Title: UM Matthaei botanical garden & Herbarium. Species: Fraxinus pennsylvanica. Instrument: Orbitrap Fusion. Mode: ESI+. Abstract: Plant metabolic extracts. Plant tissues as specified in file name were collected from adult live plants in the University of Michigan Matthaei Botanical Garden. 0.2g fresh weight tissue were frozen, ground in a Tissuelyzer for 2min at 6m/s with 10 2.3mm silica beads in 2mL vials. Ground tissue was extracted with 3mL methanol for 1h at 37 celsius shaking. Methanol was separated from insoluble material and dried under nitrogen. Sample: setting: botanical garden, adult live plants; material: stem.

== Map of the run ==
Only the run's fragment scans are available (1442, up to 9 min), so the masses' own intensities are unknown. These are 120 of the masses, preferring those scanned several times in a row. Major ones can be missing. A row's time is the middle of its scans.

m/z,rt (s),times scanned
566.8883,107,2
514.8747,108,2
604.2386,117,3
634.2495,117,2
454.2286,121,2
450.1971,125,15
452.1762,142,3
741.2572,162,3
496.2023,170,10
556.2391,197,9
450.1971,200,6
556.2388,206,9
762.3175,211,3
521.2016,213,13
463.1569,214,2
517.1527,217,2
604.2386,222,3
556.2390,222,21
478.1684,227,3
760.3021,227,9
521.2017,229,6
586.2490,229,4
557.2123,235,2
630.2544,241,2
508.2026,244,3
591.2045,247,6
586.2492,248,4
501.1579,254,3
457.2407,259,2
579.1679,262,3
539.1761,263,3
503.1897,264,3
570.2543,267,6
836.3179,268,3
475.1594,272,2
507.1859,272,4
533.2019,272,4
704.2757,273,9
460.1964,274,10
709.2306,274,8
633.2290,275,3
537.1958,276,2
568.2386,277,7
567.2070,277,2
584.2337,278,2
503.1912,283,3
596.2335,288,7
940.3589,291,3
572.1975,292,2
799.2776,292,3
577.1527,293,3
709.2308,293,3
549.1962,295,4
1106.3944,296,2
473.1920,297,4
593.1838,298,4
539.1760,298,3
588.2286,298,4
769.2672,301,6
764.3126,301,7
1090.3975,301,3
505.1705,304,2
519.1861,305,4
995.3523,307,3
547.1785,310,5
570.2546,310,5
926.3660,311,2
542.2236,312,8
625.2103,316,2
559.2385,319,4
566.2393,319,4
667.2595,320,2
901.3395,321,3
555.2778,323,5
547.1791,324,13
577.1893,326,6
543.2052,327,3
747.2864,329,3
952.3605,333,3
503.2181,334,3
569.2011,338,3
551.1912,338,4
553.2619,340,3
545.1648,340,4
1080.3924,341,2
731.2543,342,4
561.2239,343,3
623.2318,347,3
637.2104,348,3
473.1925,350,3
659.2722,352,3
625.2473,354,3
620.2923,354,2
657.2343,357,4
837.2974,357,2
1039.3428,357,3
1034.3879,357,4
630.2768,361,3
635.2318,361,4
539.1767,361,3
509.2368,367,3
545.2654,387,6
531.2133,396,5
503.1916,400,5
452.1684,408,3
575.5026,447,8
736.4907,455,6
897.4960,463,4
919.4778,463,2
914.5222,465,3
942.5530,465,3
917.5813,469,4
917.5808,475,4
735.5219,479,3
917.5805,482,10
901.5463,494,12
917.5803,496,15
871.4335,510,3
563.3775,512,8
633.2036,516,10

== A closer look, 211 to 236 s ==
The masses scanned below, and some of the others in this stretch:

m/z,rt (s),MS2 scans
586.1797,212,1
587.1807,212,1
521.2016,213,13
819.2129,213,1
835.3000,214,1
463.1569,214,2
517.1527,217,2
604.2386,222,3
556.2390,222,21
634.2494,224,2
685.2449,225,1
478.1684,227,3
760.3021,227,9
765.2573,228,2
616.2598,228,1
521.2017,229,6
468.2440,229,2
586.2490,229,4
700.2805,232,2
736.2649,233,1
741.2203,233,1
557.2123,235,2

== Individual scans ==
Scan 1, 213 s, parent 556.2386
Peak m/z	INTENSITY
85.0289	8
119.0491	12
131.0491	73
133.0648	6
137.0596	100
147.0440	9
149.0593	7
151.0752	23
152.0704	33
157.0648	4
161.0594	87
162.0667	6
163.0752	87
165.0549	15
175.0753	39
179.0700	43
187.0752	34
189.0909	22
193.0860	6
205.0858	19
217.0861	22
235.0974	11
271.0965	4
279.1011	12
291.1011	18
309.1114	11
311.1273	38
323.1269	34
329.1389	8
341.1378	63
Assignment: Composition C26H38NO12+; not identified further.
Peak formulas, by exact mass: 329.1389: C19H21O5+ | 291.1011: C19H15O3+ | 279.1011: C18H15O3+ | 271.0965: C16H15O4+ | 217.0861: C13H13O3+ | 205.0858: C12H13O3+ | 193.0860: C11H13O3+ | 189.0909: C12H13O2+ | 187.0752: C12H11O2+ | 179.0700: C10H11O3+ | 175.0753: C11H11O2+ | 165.0549: C9H9O3+ | 163.0752: C10H11O2+ | 161.0594: C10H9O2+ | 157.0648: C11H9O+ | 152.0704: C8H10NO2+ | 151.0752: C9H11O2+ | 149.0593: C9H9O2+ | 147.0440: C9H7O2+ | 137.0596: C8H9O2+ | 133.0648: C9H9O+ | 131.0491: C9H7O+ | 119.0491: C8H7O+ | 85.0289: C4H5O2+

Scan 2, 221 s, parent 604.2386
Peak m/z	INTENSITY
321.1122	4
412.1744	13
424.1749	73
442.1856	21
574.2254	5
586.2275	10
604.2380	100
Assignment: Ion formula probably C30H38NO12+.
Peak formulas, by exact mass: 604.2380: C30H38NO12+ precursor | 586.2275: C30H36NO11+ (loss of H2O) | 442.1856: C24H28NO7+ | 424.1749: C24H26NO6+ | 412.1744: C23H26NO6+ | 321.1122: C20H17O4+

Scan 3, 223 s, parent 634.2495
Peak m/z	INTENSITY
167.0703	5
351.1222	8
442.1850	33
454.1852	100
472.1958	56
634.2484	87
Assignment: Ion formula probably C31H40NO13+.
Peak formulas, by exact mass: 634.2484: C31H40NO13+ precursor | 472.1958: C25H30NO8+ | 454.1852: C25H28NO7+ | 442.1850: C24H28NO7+ | 351.1222: C21H19O5+ | 167.0703: C9H11O3+

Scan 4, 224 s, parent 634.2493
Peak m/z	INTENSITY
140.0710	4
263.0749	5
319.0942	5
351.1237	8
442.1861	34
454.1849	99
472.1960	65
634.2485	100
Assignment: Ion formula probably C31H40NO13+.
Peak formulas, by exact mass: 634.2485: C31H40NO13+ precursor | 472.1960: C25H30NO8+ | 454.1849: C25H28NO7+ | 442.1861: C24H28NO7+ | 140.0710: C7H10NO2+

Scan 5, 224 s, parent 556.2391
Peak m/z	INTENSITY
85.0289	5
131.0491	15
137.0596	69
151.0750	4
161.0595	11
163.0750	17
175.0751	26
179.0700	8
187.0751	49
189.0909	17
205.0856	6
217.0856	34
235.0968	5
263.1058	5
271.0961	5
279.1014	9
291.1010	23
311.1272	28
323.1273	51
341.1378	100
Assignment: Composition C26H38NO12+; not identified further. Likely class: Lignan glycosides.
Peak formulas, by exact mass: 291.1010: C19H15O3+ | 279.1014: C18H15O3+ | 271.0961: C16H15O4+ | 263.1058: C18H15O2+ | 235.0968: C13H15O4+ | 217.0856: C13H13O3+ | 205.0856: C12H13O3+ | 189.0909: C12H13O2+ | 187.0751: C12H11O2+ | 179.0700: C10H11O3+ | 175.0751: C11H11O2+ | 163.0750: C10H11O2+ | 161.0595: C10H9O2+ | 151.0750: C9H11O2+ | 137.0596: C8H9O2+ | 131.0491: C9H7O+ | 85.0289: C4H5O2+

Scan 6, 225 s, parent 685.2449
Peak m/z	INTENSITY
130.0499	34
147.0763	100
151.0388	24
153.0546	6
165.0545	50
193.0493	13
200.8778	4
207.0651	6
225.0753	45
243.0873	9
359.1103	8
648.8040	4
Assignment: Fragments with one fitting formula: 153.0546 C8H9O3+, 147.0763 C5H11N2O3+, 130.0499 C5H8NO3+. No formula scored well. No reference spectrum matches.

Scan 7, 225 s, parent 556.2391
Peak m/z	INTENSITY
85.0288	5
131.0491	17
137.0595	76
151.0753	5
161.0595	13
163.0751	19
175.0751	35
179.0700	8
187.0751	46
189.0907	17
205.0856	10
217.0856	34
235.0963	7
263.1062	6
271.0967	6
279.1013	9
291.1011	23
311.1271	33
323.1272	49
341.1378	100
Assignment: Composition C26H38NO12+; not identified further. Likely class: Lignan glycosides.
Peak formulas, by exact mass: 291.1011: C19H15O3+ | 279.1013: C18H15O3+ | 271.0967: C16H15O4+ | 263.1062: C18H15O2+ | 235.0963: C13H15O4+ | 217.0856: C13H13O3+ | 205.0856: C12H13O3+ | 189.0907: C12H13O2+ | 187.0751: C12H11O2+ | 179.0700: C10H11O3+ | 175.0751: C11H11O2+ | 163.0751: C10H11O2+ | 161.0595: C10H9O2+ | 151.0753: C9H11O2+ | 137.0595: C8H9O2+ | 131.0491: C9H7O+ | 85.0288: C4H5O2+

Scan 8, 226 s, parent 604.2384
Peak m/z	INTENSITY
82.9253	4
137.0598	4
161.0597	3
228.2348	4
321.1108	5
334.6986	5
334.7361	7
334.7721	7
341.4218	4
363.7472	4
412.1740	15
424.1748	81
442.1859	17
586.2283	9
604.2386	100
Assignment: Ion formula probably C30H38NO12+.
Peak formulas, by exact mass: 604.2386: C30H38NO12+ precursor | 586.2283: C30H36NO11+ (loss of H2O) | 442.1859: C24H28NO7+ | 424.1748: C24H26NO6+ | 412.1740: C23H26NO6+ | 321.1108: C20H17O4+ | 161.0597: C10H9O2+ | 137.0598: C8H9O2+

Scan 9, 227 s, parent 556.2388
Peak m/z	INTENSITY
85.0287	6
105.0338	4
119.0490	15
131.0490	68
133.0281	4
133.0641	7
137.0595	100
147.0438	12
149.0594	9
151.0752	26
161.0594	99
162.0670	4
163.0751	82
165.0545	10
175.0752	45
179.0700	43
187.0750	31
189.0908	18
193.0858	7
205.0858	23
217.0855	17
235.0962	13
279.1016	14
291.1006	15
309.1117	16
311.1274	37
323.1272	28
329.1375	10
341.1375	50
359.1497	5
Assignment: Tentatively COc1cc(C(OC2OC(CO)C(O)C(O)C2O)C(CO)Oc2ccc(C=CCO)cc2OC)ccc1O or a related isomer (C26H34O12, [M+NH4]+).
Peak formulas, by exact mass: 359.1497: C20H23O6+ | 329.1375: C19H21O5+ | 291.1006: C19H15O3+ | 279.1016: C18H15O3+ | 235.0962: C13H15O4+ | 217.0855: C13H13O3+ | 205.0858: C12H13O3+ | 193.0858: C11H13O3+ | 189.0908: C12H13O2+ | 187.0750: C12H11O2+ | 179.0700: C10H11O3+ | 175.0752: C11H11O2+ | 165.0545: C9H9O3+ | 163.0751: C10H11O2+ | 161.0594: C10H9O2+ | 151.0752: C9H11O2+ | 149.0594: C9H9O2+ | 147.0438: C9H7O2+ | 137.0595: C8H9O2+ | 133.0641: C9H9O+ | 133.0281: C8H5O2+ | 131.0490: C9H7O+ | 119.0490: C8H7O+ | 105.0338: C7H5O+ | 85.0287: C4H5O2+

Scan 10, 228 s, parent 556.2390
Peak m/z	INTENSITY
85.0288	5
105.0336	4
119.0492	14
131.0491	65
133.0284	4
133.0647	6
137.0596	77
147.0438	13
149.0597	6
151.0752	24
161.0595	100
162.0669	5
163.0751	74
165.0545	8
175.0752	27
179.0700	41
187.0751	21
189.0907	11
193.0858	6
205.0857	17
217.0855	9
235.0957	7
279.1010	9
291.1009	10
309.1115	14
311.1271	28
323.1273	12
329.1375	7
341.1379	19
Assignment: Tentatively COc1cc(C(OC2OC(CO)C(O)C(O)C2O)C(CO)Oc2ccc(C=CCO)cc2OC)ccc1O or a related isomer (C26H34O12, [M+NH4]+).
Peak formulas, by exact mass: 329.1375: C19H21O5+ | 291.1009: C19H15O3+ | 279.1010: C18H15O3+ | 235.0957: C13H15O4+ | 217.0855: C13H13O3+ | 205.0857: C12H13O3+ | 193.0858: C11H13O3+ | 189.0907: C12H13O2+ | 187.0751: C12H11O2+ | 179.0700: C10H11O3+ | 175.0752: C11H11O2+ | 165.0545: C9H9O3+ | 163.0751: C10H11O2+ | 161.0595: C10H9O2+ | 151.0752: C9H11O2+ | 149.0597: C9H9O2+ | 147.0438: C9H7O2+ | 137.0596: C8H9O2+ | 133.0647: C9H9O+ | 133.0284: C8H5O2+ | 131.0491: C9H7O+ | 119.0492: C8H7O+ | 105.0336: C7H5O+ | 85.0288: C4H5O2+

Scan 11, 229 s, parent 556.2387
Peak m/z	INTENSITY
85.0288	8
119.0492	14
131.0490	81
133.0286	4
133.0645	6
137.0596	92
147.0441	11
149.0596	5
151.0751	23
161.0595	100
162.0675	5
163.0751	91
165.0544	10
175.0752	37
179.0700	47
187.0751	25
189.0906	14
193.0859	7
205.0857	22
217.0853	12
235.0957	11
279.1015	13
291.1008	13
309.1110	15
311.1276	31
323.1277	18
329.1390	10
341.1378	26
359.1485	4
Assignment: Tentatively COc1cc(C(OC2OC(CO)C(O)C(O)C2O)C(CO)Oc2ccc(C=CCO)cc2OC)ccc1O or a related isomer (C26H34O12, [M+NH4]+).
Peak formulas, by exact mass: 359.1485: C20H23O6+ | 329.1390: C19H21O5+ | 291.1008: C19H15O3+ | 279.1015: C18H15O3+ | 235.0957: C13H15O4+ | 217.0853: C13H13O3+ | 205.0857: C12H13O3+ | 193.0859: C11H13O3+ | 189.0906: C12H13O2+ | 187.0751: C12H11O2+ | 179.0700: C10H11O3+ | 175.0752: C11H11O2+ | 165.0544: C9H9O3+ | 163.0751: C10H11O2+ | 161.0595: C10H9O2+ | 151.0751: C9H11O2+ | 149.0596: C9H9O2+ | 147.0441: C9H7O2+ | 137.0596: C8H9O2+ | 133.0645: C9H9O+ | 133.0286: C8H5O2+ | 131.0490: C9H7O+ | 119.0492: C8H7O+ | 85.0288: C4H5O2+

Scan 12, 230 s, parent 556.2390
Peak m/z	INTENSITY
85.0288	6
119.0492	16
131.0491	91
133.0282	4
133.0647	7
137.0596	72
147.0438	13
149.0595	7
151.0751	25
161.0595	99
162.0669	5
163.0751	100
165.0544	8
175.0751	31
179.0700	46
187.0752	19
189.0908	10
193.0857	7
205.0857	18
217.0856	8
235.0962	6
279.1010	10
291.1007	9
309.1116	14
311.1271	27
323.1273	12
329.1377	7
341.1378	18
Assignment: Tentatively COc1cc(C(OC2OC(CO)C(O)C(O)C2O)C(CO)Oc2ccc(C=CCO)cc2OC)ccc1O or a related isomer (C26H34O12, [M+NH4]+).
Peak formulas, by exact mass: 329.1377: C19H21O5+ | 291.1007: C19H15O3+ | 279.1010: C18H15O3+ | 235.0962: C13H15O4+ | 217.0856: C13H13O3+ | 205.0857: C12H13O3+ | 193.0857: C11H13O3+ | 189.0908: C12H13O2+ | 187.0752: C12H11O2+ | 179.0700: C10H11O3+ | 175.0751: C11H11O2+ | 165.0544: C9H9O3+ | 163.0751: C10H11O2+ | 161.0595: C10H9O2+ | 151.0751: C9H11O2+ | 149.0595: C9H9O2+ | 147.0438: C9H7O2+ | 137.0596: C8H9O2+ | 133.0647: C9H9O+ | 133.0282: C8H5O2+ | 131.0491: C9H7O+ | 119.0492: C8H7O+ | 85.0288: C4H5O2+

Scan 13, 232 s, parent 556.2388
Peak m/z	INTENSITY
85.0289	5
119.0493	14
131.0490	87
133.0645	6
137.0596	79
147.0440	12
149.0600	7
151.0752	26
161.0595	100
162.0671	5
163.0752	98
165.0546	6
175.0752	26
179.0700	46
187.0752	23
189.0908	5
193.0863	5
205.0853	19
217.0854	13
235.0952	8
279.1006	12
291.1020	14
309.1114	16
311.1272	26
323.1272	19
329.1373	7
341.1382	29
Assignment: Tentatively COc1cc(C(OC2OC(CO)C(O)C(O)C2O)C(CO)Oc2ccc(C=CCO)cc2OC)ccc1O or a related isomer (C26H34O12, [M+NH4]+).
Peak formulas, by exact mass: 329.1373: C19H21O5+ | 291.1020: C19H15O3+ | 279.1006: C18H15O3+ | 217.0854: C13H13O3+ | 205.0853: C12H13O3+ | 193.0863: C11H13O3+ | 189.0908: C12H13O2+ | 187.0752: C12H11O2+ | 179.0700: C10H11O3+ | 175.0752: C11H11O2+ | 165.0546: C9H9O3+ | 163.0752: C10H11O2+ | 161.0595: C10H9O2+ | 151.0752: C9H11O2+ | 149.0600: C9H9O2+ | 147.0440: C9H7O2+ | 137.0596: C8H9O2+ | 133.0645: C9H9O+ | 131.0490: C9H7O+ | 119.0493: C8H7O+ | 85.0289: C4H5O2+

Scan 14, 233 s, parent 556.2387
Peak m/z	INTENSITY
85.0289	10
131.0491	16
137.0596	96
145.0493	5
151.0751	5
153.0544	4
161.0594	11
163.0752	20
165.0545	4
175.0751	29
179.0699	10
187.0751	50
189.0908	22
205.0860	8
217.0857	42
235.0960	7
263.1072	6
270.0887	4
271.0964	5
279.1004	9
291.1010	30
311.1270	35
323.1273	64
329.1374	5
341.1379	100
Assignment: Composition C26H38NO12+; not identified further. Likely class: Lignan glycosides.
Peak formulas, by exact mass: 329.1374: C19H21O5+ | 291.1010: C19H15O3+ | 279.1004: C18H15O3+ | 271.0964: C16H15O4+ | 263.1072: C18H15O2+ | 235.0960: C13H15O4+ | 217.0857: C13H13O3+ | 205.0860: C12H13O3+ | 189.0908: C12H13O2+ | 187.0751: C12H11O2+ | 179.0699: C10H11O3+ | 175.0751: C11H11O2+ | 165.0545: C9H9O3+ | 163.0752: C10H11O2+ | 161.0594: C10H9O2+ | 153.0544: C8H9O3+ | 151.0751: C9H11O2+ | 145.0493: C6H9O4+ | 137.0596: C8H9O2+ | 131.0491: C9H7O+ | 85.0289: C4H5O2+

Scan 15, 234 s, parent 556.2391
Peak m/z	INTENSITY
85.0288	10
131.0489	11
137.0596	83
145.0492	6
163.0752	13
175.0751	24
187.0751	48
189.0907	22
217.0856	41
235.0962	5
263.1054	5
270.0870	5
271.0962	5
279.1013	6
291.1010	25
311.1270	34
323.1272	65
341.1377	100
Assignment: Composition C26H38NO12+; not identified further. Likely class: Lignan glycosides.
Peak formulas, by exact mass: 291.1010: C19H15O3+ | 279.1013: C18H15O3+ | 271.0962: C16H15O4+ | 235.0962: C13H15O4+ | 217.0856: C13H13O3+ | 189.0907: C12H13O2+ | 187.0751: C12H11O2+ | 175.0751: C11H11O2+ | 163.0752: C10H11O2+ | 145.0492: C6H9O4+ | 137.0596: C8H9O2+ | 131.0489: C9H7O+ | 85.0288: C4H5O2+

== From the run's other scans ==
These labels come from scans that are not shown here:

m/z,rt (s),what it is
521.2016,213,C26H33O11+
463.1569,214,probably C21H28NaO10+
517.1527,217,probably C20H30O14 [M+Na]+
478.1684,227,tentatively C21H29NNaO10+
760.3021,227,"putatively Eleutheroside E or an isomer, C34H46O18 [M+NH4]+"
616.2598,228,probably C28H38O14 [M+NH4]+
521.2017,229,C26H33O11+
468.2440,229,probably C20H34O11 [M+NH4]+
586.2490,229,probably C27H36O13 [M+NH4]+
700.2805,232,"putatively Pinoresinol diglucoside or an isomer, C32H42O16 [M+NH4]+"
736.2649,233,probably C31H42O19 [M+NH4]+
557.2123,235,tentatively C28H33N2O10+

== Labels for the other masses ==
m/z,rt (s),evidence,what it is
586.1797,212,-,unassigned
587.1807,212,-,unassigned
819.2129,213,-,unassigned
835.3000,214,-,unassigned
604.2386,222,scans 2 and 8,tentatively C30H38NO12+
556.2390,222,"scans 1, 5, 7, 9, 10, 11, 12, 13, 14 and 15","tentatively COc1cc(C(OC2OC(CO)C(O)C(O)C2O)C(CO)Oc2ccc(C=CCO)cc2OC)ccc1O or an isomer, C26H34O12 [M+NH4]+"
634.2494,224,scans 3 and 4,tentatively C31H40NO13+
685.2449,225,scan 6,unassigned
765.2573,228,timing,probably [M+Na]+ of the molecule that gives 760.3021 (putatively Eleutheroside E or an isomer)
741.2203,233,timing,probably [M+Na]+ of the molecule that gives 736.2649 (C31H42O19)

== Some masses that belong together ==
- At 227 s, 2 masses probably come from one molecule, putatively Eleutheroside E or an isomer (C34H46O18): 760.3021 [M+NH4]+ and 765.2573 [M+Na]+.
- At 233 s, 2 masses probably come from one molecule, C31H42O19: 736.2649 [M+NH4]+ and 741.2203 [M+Na]+.